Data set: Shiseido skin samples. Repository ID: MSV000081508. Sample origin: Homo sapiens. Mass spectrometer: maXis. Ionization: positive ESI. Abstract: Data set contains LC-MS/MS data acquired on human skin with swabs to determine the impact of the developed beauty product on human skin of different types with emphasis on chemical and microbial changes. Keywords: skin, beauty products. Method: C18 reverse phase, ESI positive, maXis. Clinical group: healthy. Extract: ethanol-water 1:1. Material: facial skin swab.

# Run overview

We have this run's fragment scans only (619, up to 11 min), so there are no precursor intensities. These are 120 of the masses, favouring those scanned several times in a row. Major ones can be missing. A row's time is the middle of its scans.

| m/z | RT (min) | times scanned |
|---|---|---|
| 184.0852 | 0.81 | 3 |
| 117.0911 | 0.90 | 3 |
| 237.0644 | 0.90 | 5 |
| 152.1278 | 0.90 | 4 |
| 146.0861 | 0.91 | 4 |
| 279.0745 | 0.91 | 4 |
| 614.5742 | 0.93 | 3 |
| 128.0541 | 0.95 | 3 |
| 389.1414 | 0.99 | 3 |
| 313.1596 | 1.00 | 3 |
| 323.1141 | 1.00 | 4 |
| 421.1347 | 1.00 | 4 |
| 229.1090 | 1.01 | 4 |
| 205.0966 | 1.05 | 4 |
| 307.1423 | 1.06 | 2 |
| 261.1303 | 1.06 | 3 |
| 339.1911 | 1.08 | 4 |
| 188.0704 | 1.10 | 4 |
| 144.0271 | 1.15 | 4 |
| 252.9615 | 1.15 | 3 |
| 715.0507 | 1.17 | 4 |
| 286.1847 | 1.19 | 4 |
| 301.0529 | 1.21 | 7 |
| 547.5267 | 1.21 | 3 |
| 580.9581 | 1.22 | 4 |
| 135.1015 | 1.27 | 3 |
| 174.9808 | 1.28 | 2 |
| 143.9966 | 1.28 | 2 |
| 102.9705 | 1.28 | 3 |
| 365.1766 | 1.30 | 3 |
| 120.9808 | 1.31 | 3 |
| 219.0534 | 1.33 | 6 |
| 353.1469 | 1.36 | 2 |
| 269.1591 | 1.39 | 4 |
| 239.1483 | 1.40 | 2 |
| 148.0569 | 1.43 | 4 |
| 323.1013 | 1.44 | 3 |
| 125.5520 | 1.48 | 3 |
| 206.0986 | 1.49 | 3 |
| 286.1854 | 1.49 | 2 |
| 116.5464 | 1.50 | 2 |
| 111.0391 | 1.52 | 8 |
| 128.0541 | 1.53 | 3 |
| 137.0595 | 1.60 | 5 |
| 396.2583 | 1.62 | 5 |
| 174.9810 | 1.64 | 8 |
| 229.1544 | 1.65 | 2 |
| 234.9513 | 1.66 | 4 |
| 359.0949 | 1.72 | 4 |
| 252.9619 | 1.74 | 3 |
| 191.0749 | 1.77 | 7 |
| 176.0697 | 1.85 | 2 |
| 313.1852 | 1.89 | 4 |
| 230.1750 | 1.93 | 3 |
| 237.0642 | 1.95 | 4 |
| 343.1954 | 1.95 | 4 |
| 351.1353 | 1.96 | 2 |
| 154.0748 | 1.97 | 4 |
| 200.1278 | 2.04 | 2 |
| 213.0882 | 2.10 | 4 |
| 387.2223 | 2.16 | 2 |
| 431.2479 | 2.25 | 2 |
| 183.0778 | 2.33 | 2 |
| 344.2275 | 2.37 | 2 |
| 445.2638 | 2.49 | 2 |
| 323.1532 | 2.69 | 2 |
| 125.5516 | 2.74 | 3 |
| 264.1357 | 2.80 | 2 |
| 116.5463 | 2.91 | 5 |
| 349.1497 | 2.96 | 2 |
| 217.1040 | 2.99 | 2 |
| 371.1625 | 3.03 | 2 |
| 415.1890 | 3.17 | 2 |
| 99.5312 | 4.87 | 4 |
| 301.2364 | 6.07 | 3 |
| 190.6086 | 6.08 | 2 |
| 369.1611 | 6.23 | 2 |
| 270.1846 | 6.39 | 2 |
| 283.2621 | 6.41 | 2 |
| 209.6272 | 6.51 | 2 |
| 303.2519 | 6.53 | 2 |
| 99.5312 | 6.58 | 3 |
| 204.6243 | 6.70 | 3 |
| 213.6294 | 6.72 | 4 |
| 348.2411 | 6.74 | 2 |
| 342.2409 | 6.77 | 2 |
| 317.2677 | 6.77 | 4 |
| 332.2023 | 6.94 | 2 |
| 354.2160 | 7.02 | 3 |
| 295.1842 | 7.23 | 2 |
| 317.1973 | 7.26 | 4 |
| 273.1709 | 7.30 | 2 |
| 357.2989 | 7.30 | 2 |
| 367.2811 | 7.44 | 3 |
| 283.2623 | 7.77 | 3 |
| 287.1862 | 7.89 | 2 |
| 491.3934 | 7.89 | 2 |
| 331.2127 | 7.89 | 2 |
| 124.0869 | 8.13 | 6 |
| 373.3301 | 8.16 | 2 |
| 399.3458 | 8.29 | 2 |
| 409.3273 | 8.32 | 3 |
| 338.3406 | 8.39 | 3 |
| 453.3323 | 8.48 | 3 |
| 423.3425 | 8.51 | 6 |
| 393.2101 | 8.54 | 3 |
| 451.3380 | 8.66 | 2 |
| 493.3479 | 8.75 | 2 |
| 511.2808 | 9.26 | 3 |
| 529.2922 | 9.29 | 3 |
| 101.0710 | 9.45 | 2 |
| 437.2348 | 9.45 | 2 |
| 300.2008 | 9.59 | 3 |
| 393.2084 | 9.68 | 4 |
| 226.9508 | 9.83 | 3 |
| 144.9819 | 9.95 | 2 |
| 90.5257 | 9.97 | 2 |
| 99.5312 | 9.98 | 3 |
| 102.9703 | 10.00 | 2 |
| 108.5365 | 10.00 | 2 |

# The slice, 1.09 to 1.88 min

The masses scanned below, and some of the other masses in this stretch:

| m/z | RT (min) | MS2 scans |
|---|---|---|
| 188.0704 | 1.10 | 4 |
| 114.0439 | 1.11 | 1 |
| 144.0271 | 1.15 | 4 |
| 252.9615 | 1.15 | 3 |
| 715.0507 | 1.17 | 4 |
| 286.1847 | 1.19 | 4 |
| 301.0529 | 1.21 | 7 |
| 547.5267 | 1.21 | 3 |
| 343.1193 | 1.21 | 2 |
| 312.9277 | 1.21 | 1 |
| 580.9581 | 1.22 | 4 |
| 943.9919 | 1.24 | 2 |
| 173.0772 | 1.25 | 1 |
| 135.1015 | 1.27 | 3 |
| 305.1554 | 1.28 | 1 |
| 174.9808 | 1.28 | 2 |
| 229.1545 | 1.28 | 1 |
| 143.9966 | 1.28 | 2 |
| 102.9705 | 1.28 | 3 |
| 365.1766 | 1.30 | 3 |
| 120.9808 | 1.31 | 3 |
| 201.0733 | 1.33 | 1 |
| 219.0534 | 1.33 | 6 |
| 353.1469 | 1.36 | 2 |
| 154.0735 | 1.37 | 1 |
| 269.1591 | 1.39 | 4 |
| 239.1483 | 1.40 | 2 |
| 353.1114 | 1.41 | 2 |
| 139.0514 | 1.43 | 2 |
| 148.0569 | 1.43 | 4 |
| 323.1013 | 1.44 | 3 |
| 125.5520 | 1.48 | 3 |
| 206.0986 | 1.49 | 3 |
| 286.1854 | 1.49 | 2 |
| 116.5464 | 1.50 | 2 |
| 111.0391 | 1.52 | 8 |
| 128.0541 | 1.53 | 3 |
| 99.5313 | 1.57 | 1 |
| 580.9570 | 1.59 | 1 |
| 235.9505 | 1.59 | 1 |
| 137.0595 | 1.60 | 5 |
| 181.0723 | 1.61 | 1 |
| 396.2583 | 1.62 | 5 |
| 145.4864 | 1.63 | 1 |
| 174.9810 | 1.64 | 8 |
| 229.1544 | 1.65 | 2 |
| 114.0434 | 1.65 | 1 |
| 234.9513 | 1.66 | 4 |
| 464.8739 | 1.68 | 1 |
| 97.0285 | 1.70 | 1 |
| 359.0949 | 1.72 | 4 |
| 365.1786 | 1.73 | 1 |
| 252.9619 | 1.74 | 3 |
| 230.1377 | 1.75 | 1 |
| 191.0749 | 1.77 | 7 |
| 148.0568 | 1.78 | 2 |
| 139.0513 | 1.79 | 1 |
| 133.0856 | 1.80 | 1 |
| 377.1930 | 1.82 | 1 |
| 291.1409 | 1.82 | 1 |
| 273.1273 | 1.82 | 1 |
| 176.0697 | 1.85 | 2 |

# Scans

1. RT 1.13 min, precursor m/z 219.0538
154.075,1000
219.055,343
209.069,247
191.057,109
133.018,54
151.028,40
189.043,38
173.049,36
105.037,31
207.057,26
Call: Probably not a sample metabolite as such: calcium adduct ion, CaC7H15O5+. This scan alone may not settle the call.

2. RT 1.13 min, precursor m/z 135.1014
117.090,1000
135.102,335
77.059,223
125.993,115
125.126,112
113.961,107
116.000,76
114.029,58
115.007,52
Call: Best ion formula, uncertain: C6H15O3+.
Fragment ions: 77.059: C3H9O2+ (loss of C3H6O); 117.090: C6H13O2+ (loss of H2O); 135.102: precursor

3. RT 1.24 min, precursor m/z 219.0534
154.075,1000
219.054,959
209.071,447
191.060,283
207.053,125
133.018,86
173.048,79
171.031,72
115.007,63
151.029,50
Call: Probably not a sample metabolite as such: calcium adduct ion, CaC7H15O5+. This scan alone may not settle the call.

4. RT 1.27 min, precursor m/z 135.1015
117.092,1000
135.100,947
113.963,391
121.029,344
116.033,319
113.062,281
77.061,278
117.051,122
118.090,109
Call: Likely formula C6H14O3 ([M+H]+, ion C6H15O3+).

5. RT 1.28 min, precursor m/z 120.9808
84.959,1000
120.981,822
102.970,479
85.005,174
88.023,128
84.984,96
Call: Mass differences fit H2O to 102.970, HCl to 85.005, 2 H2O to 84.959. No confident formula. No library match.

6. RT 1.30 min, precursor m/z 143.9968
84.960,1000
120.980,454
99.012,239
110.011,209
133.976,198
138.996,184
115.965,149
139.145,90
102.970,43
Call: Likely inorganic or metal-containing ion. This scan alone may not settle the call.

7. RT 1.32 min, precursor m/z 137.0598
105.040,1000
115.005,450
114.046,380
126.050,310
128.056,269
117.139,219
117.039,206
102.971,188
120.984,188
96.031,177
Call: Composition C8H9O2+; not identified further. This scan alone may not settle the call. Some main peaks are unassigned, so the spectrum may be mixed.

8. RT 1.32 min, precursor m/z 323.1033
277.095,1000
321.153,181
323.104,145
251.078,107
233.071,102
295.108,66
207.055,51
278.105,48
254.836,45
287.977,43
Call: Best ion formula, uncertain: C18H15N2O4+. This scan alone may not settle the call.
Fragment ions: 207.055: C13H7N2O+ (loss of C5H8O3); 233.071: C15H9N2O+ (loss of C3H6O3); 277.095: C17H13N2O2+ (loss of CH2O2); 295.108: C17H15N2O3+ (loss of CO); 323.104: precursor
Chance of each structure for C18H14N2O4 [M+H]+: CC(C(=O)O)N1C(=O)c2ccccc2N2C(=O)c3ccccc3C21 (in silico) 0.12; none of these 0.88

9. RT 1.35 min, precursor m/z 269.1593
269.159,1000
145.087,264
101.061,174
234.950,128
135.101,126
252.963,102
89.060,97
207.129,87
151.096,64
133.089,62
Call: Likely formula C11H24O7 ([M+H]+, ion C11H25O7+). This scan alone may not settle the call.
Fragment ions: 89.060: C4H9O2+ (loss of C7H16O5); 101.061: C5H9O2+; 135.101: C6H15O3+ (loss of C5H10O4); 145.087: C7H13O3+; 151.096: C6H15O4+ (loss of C5H10O3); 269.159: precursor
Chance of each structure for C11H24O7 [M+H]+: OCCOCCOCCOCOCCOCCO 0.08; 1,3-bis[2-(2-hydroxyethoxy)ethoxy]propan-2-ol, OCCOCCOCC(O)COCCOCCO 0.06; OCCOCCOCCOCC(CO)(CO)CO 0.04; OCCOCCOCCOCCOCC(O)CO 0.03; none of these 0.79

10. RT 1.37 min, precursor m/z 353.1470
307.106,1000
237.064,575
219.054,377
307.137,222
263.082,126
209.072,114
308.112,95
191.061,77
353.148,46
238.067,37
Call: Likely metal adduct ion.

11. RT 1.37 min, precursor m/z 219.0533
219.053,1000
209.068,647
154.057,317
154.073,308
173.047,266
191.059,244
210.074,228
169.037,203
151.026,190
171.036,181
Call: Best ion formula, uncertain: C14H7N2O+. May be an in-source fragment. Some main peaks are unassigned, so the spectrum may be mixed.

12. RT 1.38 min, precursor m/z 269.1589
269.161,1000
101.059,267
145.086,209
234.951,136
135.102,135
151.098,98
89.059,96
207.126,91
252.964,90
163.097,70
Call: Likely formula C11H24O7 ([M+H]+, ion C11H25O7+). This scan alone may not settle the call.
Fragment ions: 89.059: C4H9O2+ (loss of C7H16O5); 101.059: C5H9O2+; 135.102: C6H15O3+ (loss of C5H10O4); 145.086: C7H13O3+; 151.098: C6H15O4+ (loss of C5H10O3); 163.097: C7H15O4+ (loss of C4H10O3); 269.161: precursor
Chance of each structure for C11H24O7 [M+H]+: OCCOCCOCCOCOCCOCCO 0.08; 1,3-bis[2-(2-hydroxyethoxy)ethoxy]propan-2-ol, OCCOCCOCC(O)COCCOCCO 0.06; OCCOCCOCCOCC(CO)(CO)CO 0.04; OCCOCCOCCOCCOCC(O)CO 0.03; none of these 0.79

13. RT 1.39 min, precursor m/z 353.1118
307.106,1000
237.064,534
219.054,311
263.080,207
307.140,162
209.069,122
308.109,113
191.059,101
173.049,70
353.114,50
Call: Best ion formula, uncertain: C19H17N2O5+. This scan alone may not settle the call.
Fragment ions: 191.059: C13H7N2+ (loss of C6H10O5); 209.069: C13H9N2O+ (loss of C6H8O4); 237.064: C14H9N2O2+ (loss of C5H8O3); 263.080: C16H11N2O2+ (loss of C3H6O3); 307.106: C18H15N2O3+ (loss of CH2O2); 353.114: precursor

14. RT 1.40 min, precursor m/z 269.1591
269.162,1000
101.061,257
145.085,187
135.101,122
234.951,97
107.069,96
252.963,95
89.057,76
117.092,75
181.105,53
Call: Likely formula C11H24O7 ([M+H]+, ion C11H25O7+). Class: Glycerolipids. This scan alone may not settle the call.
Fragment ions: 101.061: C5H9O2+; 107.069: C4H11O3+ (loss of C7H14O4); 117.092: C6H13O2+ (loss of C5H12O5); 135.101: C6H15O3+ (loss of C5H10O4); 145.085: C7H13O3+; 269.162: precursor
Chance of each structure for C11H24O7 [M+H]+: 1,3-bis[2-(2-hydroxyethoxy)ethoxy]propan-2-ol, OCCOCCOCC(O)COCCOCCO 0.12; OCCOCCOCCOCC(O)COCCO (in silico) 0.07; OCCOCCOCCOCCOCC(O)CO 0.06; 2-[2-[1,3-bis(2-hydroxyethoxy)propan-2-yloxy]ethoxy]ethanol, OCCOCCOC(COCCO)COCCO 0.03; none of these 0.72

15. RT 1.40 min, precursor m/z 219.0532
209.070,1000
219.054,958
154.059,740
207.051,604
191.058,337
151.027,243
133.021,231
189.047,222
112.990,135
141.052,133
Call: Probably not a sample metabolite as such: calcium adduct ion, CaC7H15O5+. This scan alone may not settle the call.

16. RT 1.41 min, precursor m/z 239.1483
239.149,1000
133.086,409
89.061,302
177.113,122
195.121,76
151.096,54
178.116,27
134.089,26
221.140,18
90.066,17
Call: [M+H]+ of C10H22O6, probably pentaethylene glycol, OCCOCCOCCOCCOCCO. Class: Organooxygen compounds.
Fragment ions: 89.061: C4H9O2+ (piece *CCOCCO); 133.086: C6H13O3+ (piece *CCOCCOCCO); 151.096: C6H15O4+ (piece *OCCOCCOCCO); 177.113: C8H17O4+ (piece *CCOCCOCCOCCO); 195.121: C8H19O5+ (loss of C2H4O); 221.140: C10H21O5+ (loss of H2O); 239.149: precursor
Chance of each structure for C10H22O6 [M+H]+: pentaethylene glycol, OCCOCCOCCOCCOCCO 0.87; none of these 0.13

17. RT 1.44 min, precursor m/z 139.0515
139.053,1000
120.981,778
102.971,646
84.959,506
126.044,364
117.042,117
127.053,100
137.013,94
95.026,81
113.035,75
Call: Likely inorganic or metal-containing ion.

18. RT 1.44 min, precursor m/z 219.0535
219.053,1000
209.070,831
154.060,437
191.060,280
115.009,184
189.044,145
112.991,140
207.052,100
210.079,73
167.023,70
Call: Probably not a sample metabolite as such: calcium adduct ion, CaC7H15O5+. This scan alone may not settle the call.

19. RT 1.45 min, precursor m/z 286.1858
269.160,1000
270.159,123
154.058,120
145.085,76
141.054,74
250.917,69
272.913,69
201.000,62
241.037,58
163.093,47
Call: Likely formula C11H24O7 ([M+NH4]+, ion C11H28NO7+). This scan alone may not settle the call.
Fragment ions: 141.054: C7H9O3+; 145.085: C7H13O3+; 269.160: C11H25O7+ (loss of NH3)
Chance of each structure for C11H24O7 [M+NH4]+: 2-[2-[2,3-bis(2-hydroxyethoxy)propoxy]ethoxy]ethanol, OCCOCCOCC(COCCO)OCCO 0.11; 1,3-bis[2-(2-hydroxyethoxy)ethoxy]propan-2-ol, OCCOCCOCC(O)COCCOCCO 0.11; OCCOCC(CO)(COCCO)COCCO 0.06; COCC(CO)(CO)COCC(CO)(CO)CO 0.05; none of these 0.67

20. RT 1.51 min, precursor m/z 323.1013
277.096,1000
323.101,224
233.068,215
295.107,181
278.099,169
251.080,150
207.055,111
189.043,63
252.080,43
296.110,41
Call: Best ion formula, uncertain: C18H15N2O4+. This scan alone may not settle the call.
Fragment ions: 207.055: C13H7N2O+ (loss of C5H8O3); 251.080: C15H11N2O2+ (loss of C3H4O2); 277.096: C17H13N2O2+ (loss of CH2O2); 295.107: C17H15N2O3+ (loss of CO); 323.101: precursor

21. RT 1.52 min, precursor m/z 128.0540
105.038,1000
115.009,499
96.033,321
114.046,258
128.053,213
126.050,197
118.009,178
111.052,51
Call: Best ion formula, uncertain: C6H10NS+. This scan alone may not settle the call. Some main peaks are unassigned, so the spectrum may be mixed.

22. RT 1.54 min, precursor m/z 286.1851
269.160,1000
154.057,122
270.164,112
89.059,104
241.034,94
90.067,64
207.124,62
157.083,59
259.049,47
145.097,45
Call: Likely formula C11H24O7 ([M+NH4]+, ion C11H28NO7+). This scan alone may not settle the call.
Fragment ions: 89.059: C4H9O2+; 207.124: C9H19O5+; 269.160: C11H25O7+ (loss of NH3)
Chance of each structure for C11H24O7 [M+NH4]+: 2-[2-[2,3-bis(2-hydroxyethoxy)propoxy]ethoxy]ethanol, OCCOCCOCC(COCCO)OCCO 0.12; 1,3-bis[2-(2-hydroxyethoxy)ethoxy]propan-2-ol, OCCOCCOCC(O)COCCOCCO 0.12; OCCOCC(CO)(COCCO)COCCO 0.06; COCC(CO)(CO)COCC(CO)(CO)CO 0.06; none of these 0.64

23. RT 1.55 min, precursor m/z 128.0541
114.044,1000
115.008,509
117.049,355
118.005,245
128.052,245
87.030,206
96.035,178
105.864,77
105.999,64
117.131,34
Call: Best ion formula, uncertain: C6H10NS+. This scan alone may not settle the call. Some main peaks are unassigned, so the spectrum may be mixed.

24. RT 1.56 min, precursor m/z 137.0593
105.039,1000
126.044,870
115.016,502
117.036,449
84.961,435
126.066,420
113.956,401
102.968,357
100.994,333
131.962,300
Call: Composition C8H9O2+; not identified further. This scan alone may not settle the call. Some main peaks are unassigned, so the spectrum may be mixed.

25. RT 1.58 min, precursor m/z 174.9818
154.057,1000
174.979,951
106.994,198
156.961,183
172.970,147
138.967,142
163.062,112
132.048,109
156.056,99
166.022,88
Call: Likely inorganic or metal-containing ion. This scan alone may not settle the call.

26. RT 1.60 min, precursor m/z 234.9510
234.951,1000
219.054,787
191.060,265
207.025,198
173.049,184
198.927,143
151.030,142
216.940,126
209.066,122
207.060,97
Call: Mass differences fit H2O to 216.940. No confident formula. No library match.

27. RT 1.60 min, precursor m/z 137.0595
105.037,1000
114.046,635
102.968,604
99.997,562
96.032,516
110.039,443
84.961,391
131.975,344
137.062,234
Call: Composition C8H9O2+; not identified further. Some main peaks are unassigned, so the spectrum may be mixed.

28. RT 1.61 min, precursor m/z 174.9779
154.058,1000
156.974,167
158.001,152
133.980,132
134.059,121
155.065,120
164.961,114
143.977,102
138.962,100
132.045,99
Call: Likely inorganic or metal-containing ion. This scan alone may not settle the call.

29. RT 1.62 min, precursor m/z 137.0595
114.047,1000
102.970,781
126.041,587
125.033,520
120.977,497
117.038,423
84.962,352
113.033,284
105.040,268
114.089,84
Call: Composition C8H9O2+; not identified further. This scan alone may not settle the call. Some main peaks are unassigned, so the spectrum may be mixed.

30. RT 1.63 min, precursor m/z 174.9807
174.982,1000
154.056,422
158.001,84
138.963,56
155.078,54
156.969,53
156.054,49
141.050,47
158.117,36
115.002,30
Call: Likely inorganic or metal-containing ion. This scan alone may not settle the call.

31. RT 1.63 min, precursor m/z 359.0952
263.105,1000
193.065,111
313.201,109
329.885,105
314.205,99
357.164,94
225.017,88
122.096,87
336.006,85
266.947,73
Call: Ranked ion formulas (unconfirmed): C14H19N2O7S+ 0.09. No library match.

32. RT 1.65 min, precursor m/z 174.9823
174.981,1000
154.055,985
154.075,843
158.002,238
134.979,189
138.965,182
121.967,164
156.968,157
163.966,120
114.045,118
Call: Likely inorganic or metal-containing ion. This scan alone may not settle the call.

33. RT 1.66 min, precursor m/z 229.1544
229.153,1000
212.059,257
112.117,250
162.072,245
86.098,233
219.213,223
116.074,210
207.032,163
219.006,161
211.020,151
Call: Composition C11H21N2O3+; not identified further. This scan alone may not settle the call.

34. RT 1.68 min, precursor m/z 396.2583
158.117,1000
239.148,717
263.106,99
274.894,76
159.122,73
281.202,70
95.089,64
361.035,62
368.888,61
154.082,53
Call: Ranked ion formulas (unconfirmed): C22H38NO3S+ 0.20. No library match.

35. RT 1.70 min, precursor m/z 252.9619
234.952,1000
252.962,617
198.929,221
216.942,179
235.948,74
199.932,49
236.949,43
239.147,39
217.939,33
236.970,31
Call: Likely inorganic or metal-containing ion.

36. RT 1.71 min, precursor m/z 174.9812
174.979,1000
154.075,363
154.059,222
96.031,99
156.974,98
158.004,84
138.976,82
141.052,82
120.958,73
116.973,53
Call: Likely inorganic or metal-containing ion. This scan alone may not settle the call.

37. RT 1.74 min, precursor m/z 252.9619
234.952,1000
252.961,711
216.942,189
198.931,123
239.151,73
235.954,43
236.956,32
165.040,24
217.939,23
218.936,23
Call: Likely inorganic or metal-containing ion.

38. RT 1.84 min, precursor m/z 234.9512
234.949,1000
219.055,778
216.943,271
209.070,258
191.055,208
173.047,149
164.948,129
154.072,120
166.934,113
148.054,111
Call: Likely inorganic or metal-containing ion. This scan alone may not settle the call.

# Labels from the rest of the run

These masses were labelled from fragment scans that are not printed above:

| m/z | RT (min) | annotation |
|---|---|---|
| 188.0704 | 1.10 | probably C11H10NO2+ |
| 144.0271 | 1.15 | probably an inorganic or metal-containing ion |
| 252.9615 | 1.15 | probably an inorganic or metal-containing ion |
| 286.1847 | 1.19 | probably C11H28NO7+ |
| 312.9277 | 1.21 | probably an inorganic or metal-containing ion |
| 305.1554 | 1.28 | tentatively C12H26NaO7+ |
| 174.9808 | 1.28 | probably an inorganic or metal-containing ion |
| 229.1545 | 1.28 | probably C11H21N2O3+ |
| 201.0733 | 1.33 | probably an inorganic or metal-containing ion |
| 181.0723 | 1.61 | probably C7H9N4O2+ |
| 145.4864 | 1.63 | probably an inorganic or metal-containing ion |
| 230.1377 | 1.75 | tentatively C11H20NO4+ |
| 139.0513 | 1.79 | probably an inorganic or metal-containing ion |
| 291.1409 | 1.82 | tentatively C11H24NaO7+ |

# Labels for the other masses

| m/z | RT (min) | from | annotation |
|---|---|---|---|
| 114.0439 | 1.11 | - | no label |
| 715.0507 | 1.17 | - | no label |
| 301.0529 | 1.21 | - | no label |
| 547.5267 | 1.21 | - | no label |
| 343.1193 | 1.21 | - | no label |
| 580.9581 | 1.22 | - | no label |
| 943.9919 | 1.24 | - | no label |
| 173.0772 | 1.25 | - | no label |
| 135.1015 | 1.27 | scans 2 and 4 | probably C6H14O3 [M+H]+ |
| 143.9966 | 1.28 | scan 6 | probably an inorganic or metal-containing ion |
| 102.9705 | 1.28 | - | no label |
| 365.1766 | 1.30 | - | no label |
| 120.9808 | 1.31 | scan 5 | no label |
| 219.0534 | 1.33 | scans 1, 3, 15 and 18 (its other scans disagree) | probably a calcium adduct ion |
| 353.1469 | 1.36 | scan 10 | probably a metal adduct ion |
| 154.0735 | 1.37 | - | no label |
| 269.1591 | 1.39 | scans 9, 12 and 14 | probably C11H24O7 [M+H]+ |
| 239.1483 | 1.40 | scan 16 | likely pentaethylene glycol, C10H22O6 [M+H]+, usually a lab contaminant |
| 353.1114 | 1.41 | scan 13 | tentatively C19H17N2O5+ |
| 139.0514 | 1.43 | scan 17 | probably an inorganic or metal-containing ion |
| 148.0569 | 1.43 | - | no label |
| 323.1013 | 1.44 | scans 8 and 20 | tentatively C18H15N2O4+ |
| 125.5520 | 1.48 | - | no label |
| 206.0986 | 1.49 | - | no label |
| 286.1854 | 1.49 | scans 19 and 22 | probably C11H24O7 [M+NH4]+ |
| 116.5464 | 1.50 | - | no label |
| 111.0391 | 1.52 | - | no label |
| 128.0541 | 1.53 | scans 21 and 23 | tentatively C6H10NS+ (the spectrum may be mixed) |
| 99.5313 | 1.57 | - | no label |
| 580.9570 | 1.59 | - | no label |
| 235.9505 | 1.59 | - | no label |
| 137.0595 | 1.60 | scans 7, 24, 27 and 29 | probably C8H9O2+ (the spectrum may be mixed) |
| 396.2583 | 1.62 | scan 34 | no label |
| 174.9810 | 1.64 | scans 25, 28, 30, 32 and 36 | probably an inorganic or metal-containing ion |
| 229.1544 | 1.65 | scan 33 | probably C11H21N2O3+ |
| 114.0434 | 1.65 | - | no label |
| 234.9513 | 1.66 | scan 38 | probably an inorganic or metal-containing ion |
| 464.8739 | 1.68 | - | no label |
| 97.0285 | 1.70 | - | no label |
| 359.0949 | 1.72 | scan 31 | no label |
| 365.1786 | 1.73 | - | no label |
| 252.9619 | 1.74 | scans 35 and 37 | probably an inorganic or metal-containing ion |
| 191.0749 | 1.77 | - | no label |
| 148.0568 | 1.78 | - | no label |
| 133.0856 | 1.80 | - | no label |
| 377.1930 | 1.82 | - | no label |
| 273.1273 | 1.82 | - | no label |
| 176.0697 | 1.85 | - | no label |